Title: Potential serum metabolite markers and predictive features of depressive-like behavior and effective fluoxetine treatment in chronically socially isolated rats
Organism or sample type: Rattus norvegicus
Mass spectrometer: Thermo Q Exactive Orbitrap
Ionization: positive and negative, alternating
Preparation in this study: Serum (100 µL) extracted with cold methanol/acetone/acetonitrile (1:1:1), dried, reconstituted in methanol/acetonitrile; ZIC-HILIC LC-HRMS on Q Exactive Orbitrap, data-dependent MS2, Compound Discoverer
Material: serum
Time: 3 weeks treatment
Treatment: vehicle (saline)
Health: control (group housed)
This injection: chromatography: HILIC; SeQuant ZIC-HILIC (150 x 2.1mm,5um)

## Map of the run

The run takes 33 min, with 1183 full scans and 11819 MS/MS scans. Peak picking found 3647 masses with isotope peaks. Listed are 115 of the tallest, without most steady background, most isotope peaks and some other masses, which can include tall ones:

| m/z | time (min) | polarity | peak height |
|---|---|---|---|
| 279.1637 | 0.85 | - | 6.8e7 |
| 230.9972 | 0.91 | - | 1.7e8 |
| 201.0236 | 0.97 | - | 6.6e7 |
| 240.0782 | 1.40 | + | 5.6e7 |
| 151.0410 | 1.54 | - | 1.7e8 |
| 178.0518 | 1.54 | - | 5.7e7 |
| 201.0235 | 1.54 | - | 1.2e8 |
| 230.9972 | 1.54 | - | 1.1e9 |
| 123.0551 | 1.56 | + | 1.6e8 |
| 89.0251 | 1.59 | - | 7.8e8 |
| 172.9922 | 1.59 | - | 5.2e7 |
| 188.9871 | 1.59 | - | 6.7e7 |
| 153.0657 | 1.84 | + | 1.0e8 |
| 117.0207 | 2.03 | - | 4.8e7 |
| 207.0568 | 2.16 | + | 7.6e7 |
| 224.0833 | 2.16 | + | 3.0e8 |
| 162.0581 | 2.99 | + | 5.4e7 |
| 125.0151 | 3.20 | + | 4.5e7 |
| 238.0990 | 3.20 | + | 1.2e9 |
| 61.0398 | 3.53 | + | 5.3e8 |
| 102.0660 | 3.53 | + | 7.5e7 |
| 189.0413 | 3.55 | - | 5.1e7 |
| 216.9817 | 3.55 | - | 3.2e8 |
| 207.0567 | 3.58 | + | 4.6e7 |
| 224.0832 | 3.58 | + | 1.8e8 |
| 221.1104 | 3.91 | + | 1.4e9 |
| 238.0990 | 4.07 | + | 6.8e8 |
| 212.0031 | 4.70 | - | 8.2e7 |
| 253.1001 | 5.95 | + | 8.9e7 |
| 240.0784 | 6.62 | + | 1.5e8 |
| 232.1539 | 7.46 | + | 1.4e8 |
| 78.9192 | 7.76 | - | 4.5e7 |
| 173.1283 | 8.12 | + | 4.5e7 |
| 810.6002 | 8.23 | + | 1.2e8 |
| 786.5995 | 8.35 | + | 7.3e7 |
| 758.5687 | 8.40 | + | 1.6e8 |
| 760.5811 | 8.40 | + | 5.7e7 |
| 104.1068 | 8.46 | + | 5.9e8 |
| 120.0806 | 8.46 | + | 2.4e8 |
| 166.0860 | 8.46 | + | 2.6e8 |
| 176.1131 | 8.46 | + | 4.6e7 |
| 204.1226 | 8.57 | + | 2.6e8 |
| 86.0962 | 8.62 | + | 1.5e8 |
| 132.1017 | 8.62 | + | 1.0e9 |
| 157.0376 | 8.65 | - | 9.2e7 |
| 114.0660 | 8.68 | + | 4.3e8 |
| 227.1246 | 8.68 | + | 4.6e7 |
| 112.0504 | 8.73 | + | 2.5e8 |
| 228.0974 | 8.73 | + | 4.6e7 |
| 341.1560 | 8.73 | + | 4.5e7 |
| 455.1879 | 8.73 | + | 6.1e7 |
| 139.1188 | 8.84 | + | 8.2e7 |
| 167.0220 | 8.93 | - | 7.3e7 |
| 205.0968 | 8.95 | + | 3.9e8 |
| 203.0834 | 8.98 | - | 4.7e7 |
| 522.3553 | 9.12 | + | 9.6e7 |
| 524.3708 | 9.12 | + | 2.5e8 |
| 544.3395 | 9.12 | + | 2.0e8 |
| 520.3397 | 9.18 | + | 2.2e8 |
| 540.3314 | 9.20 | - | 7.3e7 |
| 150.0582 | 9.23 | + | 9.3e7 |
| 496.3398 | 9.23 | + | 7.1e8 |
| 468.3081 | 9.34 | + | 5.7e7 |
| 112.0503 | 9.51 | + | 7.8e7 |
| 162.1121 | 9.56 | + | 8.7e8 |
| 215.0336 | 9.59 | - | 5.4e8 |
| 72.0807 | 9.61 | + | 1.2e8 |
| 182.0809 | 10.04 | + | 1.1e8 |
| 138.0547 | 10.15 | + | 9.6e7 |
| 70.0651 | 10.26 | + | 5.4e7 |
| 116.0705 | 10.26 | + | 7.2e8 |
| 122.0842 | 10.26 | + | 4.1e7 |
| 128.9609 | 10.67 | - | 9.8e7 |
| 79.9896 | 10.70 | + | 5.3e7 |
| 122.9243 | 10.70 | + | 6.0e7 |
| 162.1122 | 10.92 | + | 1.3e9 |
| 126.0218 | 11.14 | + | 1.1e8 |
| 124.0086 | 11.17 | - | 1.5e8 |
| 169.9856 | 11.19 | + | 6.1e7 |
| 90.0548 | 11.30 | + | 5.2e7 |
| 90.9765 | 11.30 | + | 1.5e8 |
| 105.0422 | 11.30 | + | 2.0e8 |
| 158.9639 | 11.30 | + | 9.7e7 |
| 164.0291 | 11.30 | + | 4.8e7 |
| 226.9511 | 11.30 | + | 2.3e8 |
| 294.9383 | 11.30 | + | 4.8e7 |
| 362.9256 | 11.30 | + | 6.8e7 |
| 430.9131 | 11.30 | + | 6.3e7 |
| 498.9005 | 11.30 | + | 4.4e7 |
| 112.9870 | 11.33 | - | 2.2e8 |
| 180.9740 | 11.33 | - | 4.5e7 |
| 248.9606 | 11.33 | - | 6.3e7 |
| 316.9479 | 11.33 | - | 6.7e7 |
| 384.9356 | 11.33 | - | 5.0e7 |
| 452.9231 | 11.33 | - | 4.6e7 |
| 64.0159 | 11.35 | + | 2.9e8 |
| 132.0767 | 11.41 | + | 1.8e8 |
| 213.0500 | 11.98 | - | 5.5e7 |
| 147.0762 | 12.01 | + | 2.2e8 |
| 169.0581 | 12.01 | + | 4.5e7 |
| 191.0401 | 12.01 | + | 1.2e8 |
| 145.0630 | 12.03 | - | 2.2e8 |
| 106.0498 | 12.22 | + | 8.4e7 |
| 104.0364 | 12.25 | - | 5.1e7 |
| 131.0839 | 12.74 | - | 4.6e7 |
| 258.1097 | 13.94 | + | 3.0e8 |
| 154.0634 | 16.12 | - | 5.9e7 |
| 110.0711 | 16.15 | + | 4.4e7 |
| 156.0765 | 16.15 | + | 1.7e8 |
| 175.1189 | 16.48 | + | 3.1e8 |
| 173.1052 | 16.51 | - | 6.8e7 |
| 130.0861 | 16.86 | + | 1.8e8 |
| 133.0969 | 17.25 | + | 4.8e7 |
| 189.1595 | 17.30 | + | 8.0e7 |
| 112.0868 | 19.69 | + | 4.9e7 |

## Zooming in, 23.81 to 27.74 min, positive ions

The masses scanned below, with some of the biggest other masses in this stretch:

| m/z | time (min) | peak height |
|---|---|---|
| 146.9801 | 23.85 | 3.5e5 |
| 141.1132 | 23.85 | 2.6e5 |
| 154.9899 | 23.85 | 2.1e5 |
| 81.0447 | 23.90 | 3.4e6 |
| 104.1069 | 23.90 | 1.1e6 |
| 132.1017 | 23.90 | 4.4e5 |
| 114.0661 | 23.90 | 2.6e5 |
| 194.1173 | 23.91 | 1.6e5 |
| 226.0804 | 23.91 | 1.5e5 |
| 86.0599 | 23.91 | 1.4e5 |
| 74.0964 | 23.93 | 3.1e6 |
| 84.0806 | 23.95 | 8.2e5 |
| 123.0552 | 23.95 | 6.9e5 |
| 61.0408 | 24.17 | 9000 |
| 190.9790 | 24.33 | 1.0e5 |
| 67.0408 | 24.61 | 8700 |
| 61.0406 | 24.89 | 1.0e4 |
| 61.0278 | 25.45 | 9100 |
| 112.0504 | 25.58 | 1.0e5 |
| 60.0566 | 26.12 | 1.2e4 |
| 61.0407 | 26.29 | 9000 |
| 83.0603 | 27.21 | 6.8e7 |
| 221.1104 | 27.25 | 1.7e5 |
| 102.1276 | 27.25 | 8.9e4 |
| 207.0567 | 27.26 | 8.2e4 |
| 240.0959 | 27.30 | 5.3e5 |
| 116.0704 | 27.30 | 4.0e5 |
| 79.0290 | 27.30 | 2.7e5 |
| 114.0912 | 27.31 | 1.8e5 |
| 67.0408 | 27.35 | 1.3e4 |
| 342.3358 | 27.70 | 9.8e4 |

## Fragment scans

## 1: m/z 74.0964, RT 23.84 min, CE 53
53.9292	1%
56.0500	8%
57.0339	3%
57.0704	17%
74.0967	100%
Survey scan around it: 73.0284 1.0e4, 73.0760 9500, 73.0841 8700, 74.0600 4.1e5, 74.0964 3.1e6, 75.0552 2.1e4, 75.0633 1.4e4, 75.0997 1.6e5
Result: Composition C4H12N+; not identified further.
Peak formulas, by exact mass:
  57.0704 C4H9+ (NH3 lost)
  74.0967 C4H12N+ (precursor)

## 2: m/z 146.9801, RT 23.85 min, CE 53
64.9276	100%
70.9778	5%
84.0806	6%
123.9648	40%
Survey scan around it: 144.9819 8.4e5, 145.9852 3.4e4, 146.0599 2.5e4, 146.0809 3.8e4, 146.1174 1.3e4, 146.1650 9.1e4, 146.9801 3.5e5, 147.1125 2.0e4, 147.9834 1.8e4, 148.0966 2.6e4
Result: Likely inorganic or metal-containing ion.

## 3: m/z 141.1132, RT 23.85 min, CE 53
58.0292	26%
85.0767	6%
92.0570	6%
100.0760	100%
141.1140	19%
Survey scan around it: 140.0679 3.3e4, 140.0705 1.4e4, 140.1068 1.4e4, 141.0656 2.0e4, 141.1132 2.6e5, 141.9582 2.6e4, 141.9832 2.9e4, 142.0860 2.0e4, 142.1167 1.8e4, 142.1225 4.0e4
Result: Ion formula probably C6H13N4+. This scan alone may not settle the call. Much of the strong signal is not assigned to this ion.

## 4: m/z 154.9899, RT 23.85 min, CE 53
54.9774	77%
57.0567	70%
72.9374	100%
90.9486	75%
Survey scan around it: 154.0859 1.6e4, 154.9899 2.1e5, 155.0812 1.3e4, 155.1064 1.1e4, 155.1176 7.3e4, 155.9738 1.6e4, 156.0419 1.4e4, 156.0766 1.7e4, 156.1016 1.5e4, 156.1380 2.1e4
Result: Likely inorganic or metal-containing ion.

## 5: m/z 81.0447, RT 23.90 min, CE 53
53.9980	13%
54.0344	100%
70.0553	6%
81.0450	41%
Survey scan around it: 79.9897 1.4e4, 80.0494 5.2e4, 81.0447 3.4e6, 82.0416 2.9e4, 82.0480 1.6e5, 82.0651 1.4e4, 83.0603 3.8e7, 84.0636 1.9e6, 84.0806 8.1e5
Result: Ion C4H5N2+, likely [M+H]+ of C4H4N2; structure open.
Chance of each structure for C4H4N2 [M+H]+:
  Pyrimidine, c1cncnc1: 37%
  Pyrazine, c1cnccn1: 26%
  Pyridazine, c1ccnnc1: 9%
  not listed: 28%
Peak formulas, by exact mass:
  54.0344 C3H4N+ (HCN lost)
  81.0450 C4H5N2+ (precursor)

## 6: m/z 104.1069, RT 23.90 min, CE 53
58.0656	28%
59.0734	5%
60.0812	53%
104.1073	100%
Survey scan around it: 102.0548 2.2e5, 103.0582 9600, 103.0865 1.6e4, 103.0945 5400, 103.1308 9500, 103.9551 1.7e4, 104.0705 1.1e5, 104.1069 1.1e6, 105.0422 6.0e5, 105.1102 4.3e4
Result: [M]+ of C5H14NO; best candidate, uncertain: Choline, C[N+](C)(C)CCO.
Chance of each structure for C5H14NO [M]+:
  Choline, C[N+](C)(C)CCO: 67%
  not listed: 33%
Peak formulas, by exact mass:
  58.0656 C3H8N+ (C2H6O lost)
  60.0812 C3H10N+ (C2H4O lost)
  104.1073 C5H14NO+ (precursor)

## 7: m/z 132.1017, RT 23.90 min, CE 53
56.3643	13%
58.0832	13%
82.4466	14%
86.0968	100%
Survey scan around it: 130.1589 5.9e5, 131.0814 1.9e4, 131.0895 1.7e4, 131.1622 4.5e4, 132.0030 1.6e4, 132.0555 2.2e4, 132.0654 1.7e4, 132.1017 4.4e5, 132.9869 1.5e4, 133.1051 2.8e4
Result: Ion C6H14NO2+, likely [M+H]+ of C6H13NO2; structure open. This scan alone may not settle the call.
Peak formulas, by exact mass:
  86.0968 C5H12N+ (CH2O2 lost)

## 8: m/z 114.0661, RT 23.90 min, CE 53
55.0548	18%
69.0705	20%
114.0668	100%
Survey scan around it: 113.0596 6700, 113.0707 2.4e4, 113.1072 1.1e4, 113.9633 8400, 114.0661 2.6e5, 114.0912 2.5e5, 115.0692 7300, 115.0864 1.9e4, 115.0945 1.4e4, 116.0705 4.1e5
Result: Ion C4H8N3O+, likely [M+H]+ of C4H7N3O; structure open. The spectrum may be mixed.

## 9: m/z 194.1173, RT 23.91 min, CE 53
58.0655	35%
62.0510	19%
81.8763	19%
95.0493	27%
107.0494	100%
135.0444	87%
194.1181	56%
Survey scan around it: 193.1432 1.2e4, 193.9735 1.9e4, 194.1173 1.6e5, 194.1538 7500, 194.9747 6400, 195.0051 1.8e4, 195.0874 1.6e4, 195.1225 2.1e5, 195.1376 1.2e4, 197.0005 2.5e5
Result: Precursor loses C3H9N to 135.0444.

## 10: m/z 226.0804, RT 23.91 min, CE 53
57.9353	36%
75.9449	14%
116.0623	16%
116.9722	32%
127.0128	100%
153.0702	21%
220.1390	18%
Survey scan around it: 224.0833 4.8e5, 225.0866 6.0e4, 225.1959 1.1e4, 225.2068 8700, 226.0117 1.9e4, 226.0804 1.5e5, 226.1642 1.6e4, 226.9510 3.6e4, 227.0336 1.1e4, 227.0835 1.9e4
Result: Composition C12H15ClNO+; not identified further. The selected precursor is its M+2 isotope peak.

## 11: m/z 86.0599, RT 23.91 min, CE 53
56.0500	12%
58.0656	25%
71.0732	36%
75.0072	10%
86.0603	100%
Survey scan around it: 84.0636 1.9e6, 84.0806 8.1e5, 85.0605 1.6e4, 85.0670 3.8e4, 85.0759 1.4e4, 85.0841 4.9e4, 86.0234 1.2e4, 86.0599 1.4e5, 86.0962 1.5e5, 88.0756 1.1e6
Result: Ion C4H8NO+, likely [M+H]+ of C4H7NO; structure open. The spectrum may be mixed.

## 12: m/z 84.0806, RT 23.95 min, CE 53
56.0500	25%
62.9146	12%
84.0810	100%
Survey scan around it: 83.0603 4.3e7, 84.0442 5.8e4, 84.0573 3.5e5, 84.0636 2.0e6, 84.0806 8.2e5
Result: Ion C5H10N+, likely [M+H]+ of C5H9N; structure open. This scan alone may not settle the call. The spectrum may be mixed.
Chance of each structure for C5H9N [M+H]+:
  Pentanenitrile, CCCCC#N: 29%
  2-Methylbutyronitrile, CCC(C)C#N: 6%
  1-methyl-1-azaspiro[2.2]pentane, CN1CC12CC2: 3%
  not listed: 62%
Peak formulas, by exact mass:
  56.0500 C3H6N+ (C2H4 lost)
  84.0810 C5H10N+ (precursor)

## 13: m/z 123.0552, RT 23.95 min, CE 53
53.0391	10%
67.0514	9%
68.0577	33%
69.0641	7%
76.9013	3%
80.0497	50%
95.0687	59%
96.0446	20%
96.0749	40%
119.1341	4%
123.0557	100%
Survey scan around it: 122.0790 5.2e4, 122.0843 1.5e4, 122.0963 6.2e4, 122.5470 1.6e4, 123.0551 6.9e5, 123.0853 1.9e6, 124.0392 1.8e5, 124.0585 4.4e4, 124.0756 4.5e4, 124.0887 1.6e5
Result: Composition C6H7N2O+; not identified further. The spectrum may be mixed.

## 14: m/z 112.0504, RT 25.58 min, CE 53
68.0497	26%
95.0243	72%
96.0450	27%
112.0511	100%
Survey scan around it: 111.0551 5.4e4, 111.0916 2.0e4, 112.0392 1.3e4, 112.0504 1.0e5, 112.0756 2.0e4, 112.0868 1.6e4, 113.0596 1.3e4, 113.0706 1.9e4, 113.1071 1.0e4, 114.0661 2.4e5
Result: Ion C4H6N3O+, likely [M+H]+ of C4H5N3O; structure open.
Chance of each structure for C4H5N3O [M+H]+:
  Cytosine, N=c1ccnc(O)[nH]1: 27%
  3H-pyrazole-5-carboxamide, NC(=O)C1=CCN=N1: 3%
  not listed: 70%
Peak formulas, by exact mass:
  95.0243 C4H3N2O+ (NH3 lost)
  112.0511 C4H6N3O+ (precursor)

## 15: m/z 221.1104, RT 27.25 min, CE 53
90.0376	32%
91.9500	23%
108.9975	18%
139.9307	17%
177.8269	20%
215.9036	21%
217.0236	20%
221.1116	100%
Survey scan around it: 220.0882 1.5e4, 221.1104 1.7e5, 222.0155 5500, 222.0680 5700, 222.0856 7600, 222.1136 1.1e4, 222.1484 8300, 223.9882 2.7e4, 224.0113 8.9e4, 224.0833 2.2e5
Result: [M+H]+ of C12H16N2S; best candidate, uncertain: Xylazine, Cc1cccc(C)c1NC1=NCCCS1.

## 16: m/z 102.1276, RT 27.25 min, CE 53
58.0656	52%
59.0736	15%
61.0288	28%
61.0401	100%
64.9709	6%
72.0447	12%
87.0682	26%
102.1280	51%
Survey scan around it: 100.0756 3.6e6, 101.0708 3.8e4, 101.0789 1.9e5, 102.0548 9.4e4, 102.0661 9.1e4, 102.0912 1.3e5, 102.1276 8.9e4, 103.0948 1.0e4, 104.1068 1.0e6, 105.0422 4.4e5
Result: Ion C6H16N+, likely [M+H]+ of C6H15N; structure open. Much of the strong signal is not assigned to this ion. The spectrum may be mixed.

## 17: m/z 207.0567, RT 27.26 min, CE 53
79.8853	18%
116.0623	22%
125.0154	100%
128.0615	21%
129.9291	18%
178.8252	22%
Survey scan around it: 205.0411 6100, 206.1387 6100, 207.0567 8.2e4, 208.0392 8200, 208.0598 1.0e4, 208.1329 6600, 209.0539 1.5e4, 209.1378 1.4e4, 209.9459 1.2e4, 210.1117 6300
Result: Composition C12H12ClO+; not identified further. This scan alone may not settle the call.
Chance of each structure for C12H13ClO2 [M+H-H2O]+:
  2-(2-chlorophenyl)-2-hydroxycyclohexan-1-one, O=C1CCCCC1(O)c1ccccc1Cl: 14%
  not listed: 86%
Peak formulas, by exact mass:
  116.0623 C9H8+•
  125.0154 C7H6Cl+ (C5H6O lost)

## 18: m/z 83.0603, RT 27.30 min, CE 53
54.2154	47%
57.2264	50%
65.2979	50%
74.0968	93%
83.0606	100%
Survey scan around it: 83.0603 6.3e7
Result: Composition C4H7N2+; not identified further. This scan alone may not settle the call. Much of the strong signal is not assigned to this ion.

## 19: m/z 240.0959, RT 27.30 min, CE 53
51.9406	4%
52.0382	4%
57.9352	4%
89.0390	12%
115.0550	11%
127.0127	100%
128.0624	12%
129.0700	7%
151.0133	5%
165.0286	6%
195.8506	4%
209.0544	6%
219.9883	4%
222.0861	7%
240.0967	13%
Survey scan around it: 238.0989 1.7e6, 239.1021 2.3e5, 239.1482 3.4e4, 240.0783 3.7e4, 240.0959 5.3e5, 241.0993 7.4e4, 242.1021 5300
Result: Composition C13H17ClNO+; not identified further. The selected precursor is its M+2 isotope peak.

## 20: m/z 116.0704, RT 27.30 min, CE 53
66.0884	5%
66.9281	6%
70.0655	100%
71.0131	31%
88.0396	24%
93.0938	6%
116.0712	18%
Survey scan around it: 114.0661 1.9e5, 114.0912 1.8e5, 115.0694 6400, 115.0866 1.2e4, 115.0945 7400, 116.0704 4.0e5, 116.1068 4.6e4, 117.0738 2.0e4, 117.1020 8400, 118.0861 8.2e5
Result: [M+H]+ of C5H9NO2; best candidate, uncertain: Proline, O=C(O)C1CCCN1.
Chance of each structure for C5H9NO2 [M+H]+:
  Proline, O=C(O)C1CCCN1: 59%
  not listed: 41%
Peak formulas, by exact mass:
  70.0655 C4H8N+ (CH2O2 lost)
  71.0131 C3H3O2+ (C2H7N lost)
  88.0396 C3H6NO2+ (C2H4 lost)
  116.0712 C5H10NO2+ (precursor)

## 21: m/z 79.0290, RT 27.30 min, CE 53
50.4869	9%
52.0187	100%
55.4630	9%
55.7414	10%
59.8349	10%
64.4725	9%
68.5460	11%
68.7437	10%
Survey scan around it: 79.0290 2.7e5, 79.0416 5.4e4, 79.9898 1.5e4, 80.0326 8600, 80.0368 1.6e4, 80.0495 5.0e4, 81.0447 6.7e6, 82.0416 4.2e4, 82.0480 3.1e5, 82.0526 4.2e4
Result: Ion C4H3N2+, likely [M+H]+ of C4H2N2; structure open. This scan alone may not settle the call.
Peak formulas, by exact mass:
  52.0187 C3H2N+ (HCN lost)

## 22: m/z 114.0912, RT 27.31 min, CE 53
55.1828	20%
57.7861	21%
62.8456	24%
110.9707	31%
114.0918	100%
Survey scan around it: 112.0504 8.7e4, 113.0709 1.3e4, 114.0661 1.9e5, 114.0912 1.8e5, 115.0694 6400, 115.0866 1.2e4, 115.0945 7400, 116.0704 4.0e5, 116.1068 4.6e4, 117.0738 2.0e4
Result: Ion formula probably C6H12NO+. This scan alone may not settle the call. The spectrum may be mixed.

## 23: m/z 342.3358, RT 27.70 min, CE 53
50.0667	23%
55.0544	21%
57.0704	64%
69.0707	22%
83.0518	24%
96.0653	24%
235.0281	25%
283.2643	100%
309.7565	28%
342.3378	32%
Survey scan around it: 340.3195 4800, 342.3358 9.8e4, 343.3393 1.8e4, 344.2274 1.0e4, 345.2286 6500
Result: Composition C21H44NO2+; not identified further.
Chance of each structure for C21H44NO2 [M]+:
  hexadecanoylcholine, CCCCCCCCCCCCCCCC(=O)OCC[N+](C)(C)C: 15%
  not listed: 85%
Peak formulas, by exact mass:
  55.0544 C4H7+
  57.0704 C4H9+
  69.0707 C5H9+
  283.2643 C18H35O2+ (C3H9N lost)
  342.3378 C21H44NO2+ (precursor)

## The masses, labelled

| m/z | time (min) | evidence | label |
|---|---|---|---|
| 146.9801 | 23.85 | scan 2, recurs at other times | probably an inorganic or metal-containing ion (perhaps background, or a peak's tail) |
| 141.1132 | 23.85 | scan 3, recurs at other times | tentatively C6H13N4+ (the spectrum may be mixed) (perhaps background, or a peak's tail) |
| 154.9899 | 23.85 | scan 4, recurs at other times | probably an inorganic or metal-containing ion (perhaps background, or a peak's tail) |
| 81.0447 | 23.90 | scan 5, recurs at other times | probably C4H4N2 [M+H]+ (perhaps background, or a peak's tail) |
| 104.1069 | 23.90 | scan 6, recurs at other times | tentatively Choline, C5H14NO [M]+ (perhaps background, or a peak's tail) |
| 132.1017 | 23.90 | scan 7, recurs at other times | probably C6H13NO2 [M+H]+ (perhaps background, or a peak's tail) |
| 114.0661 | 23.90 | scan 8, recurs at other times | probably C4H7N3O [M+H]+ (the spectrum may be mixed) (perhaps background, or a peak's tail) |
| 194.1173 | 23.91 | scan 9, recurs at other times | unlabelled (perhaps background, or a peak's tail) |
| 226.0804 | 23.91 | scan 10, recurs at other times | perhaps an isotope peak of C12H15ClNO+ (perhaps background, or a peak's tail) |
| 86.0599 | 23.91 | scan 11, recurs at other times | probably C4H7NO [M+H]+ (the spectrum may be mixed) (perhaps background, or a peak's tail) |
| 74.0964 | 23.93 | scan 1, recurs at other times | C4H12N+ (perhaps background, or a peak's tail) |
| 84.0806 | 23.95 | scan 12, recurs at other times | probably C5H9N [M+H]+ (the spectrum may be mixed) (perhaps background, or a peak's tail) |
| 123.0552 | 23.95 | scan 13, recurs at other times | probably C6H7N2O+ (the spectrum may be mixed) (perhaps background, or a peak's tail) |
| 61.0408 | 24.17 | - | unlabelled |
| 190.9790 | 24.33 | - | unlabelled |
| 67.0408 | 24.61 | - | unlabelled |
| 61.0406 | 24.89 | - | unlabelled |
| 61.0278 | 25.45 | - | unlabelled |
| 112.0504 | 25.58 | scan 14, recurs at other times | probably C4H5N3O [M+H]+ (perhaps background, or a peak's tail) |
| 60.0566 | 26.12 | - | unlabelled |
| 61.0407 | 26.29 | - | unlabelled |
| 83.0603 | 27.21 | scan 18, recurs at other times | probably C4H7N2+ (the spectrum may be mixed) (perhaps background, or a peak's tail) |
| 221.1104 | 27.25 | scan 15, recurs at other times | tentatively Xylazine, C12H16N2S [M+H]+ (perhaps background, or a peak's tail) |
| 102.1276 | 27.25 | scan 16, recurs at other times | probably C6H15N [M+H]+ (the spectrum may be mixed) (perhaps background, or a peak's tail) |
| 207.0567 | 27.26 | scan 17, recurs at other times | probably C12H12ClO+ (perhaps background, or a peak's tail) |
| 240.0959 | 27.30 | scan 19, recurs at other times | perhaps an isotope peak of C13H17ClNO+ (perhaps background, or a peak's tail) |
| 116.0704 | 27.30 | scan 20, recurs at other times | tentatively Proline, C5H9NO2 [M+H]+ (perhaps background, or a peak's tail) |
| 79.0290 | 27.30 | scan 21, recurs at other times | probably C4H2N2 [M+H]+ (perhaps background, or a peak's tail) |
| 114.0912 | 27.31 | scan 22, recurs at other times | tentatively C6H12NO+ (the spectrum may be mixed) (perhaps background, or a peak's tail) |
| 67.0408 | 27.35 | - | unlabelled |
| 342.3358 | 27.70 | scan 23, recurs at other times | C21H44NO2+ (perhaps background, or a peak's tail) |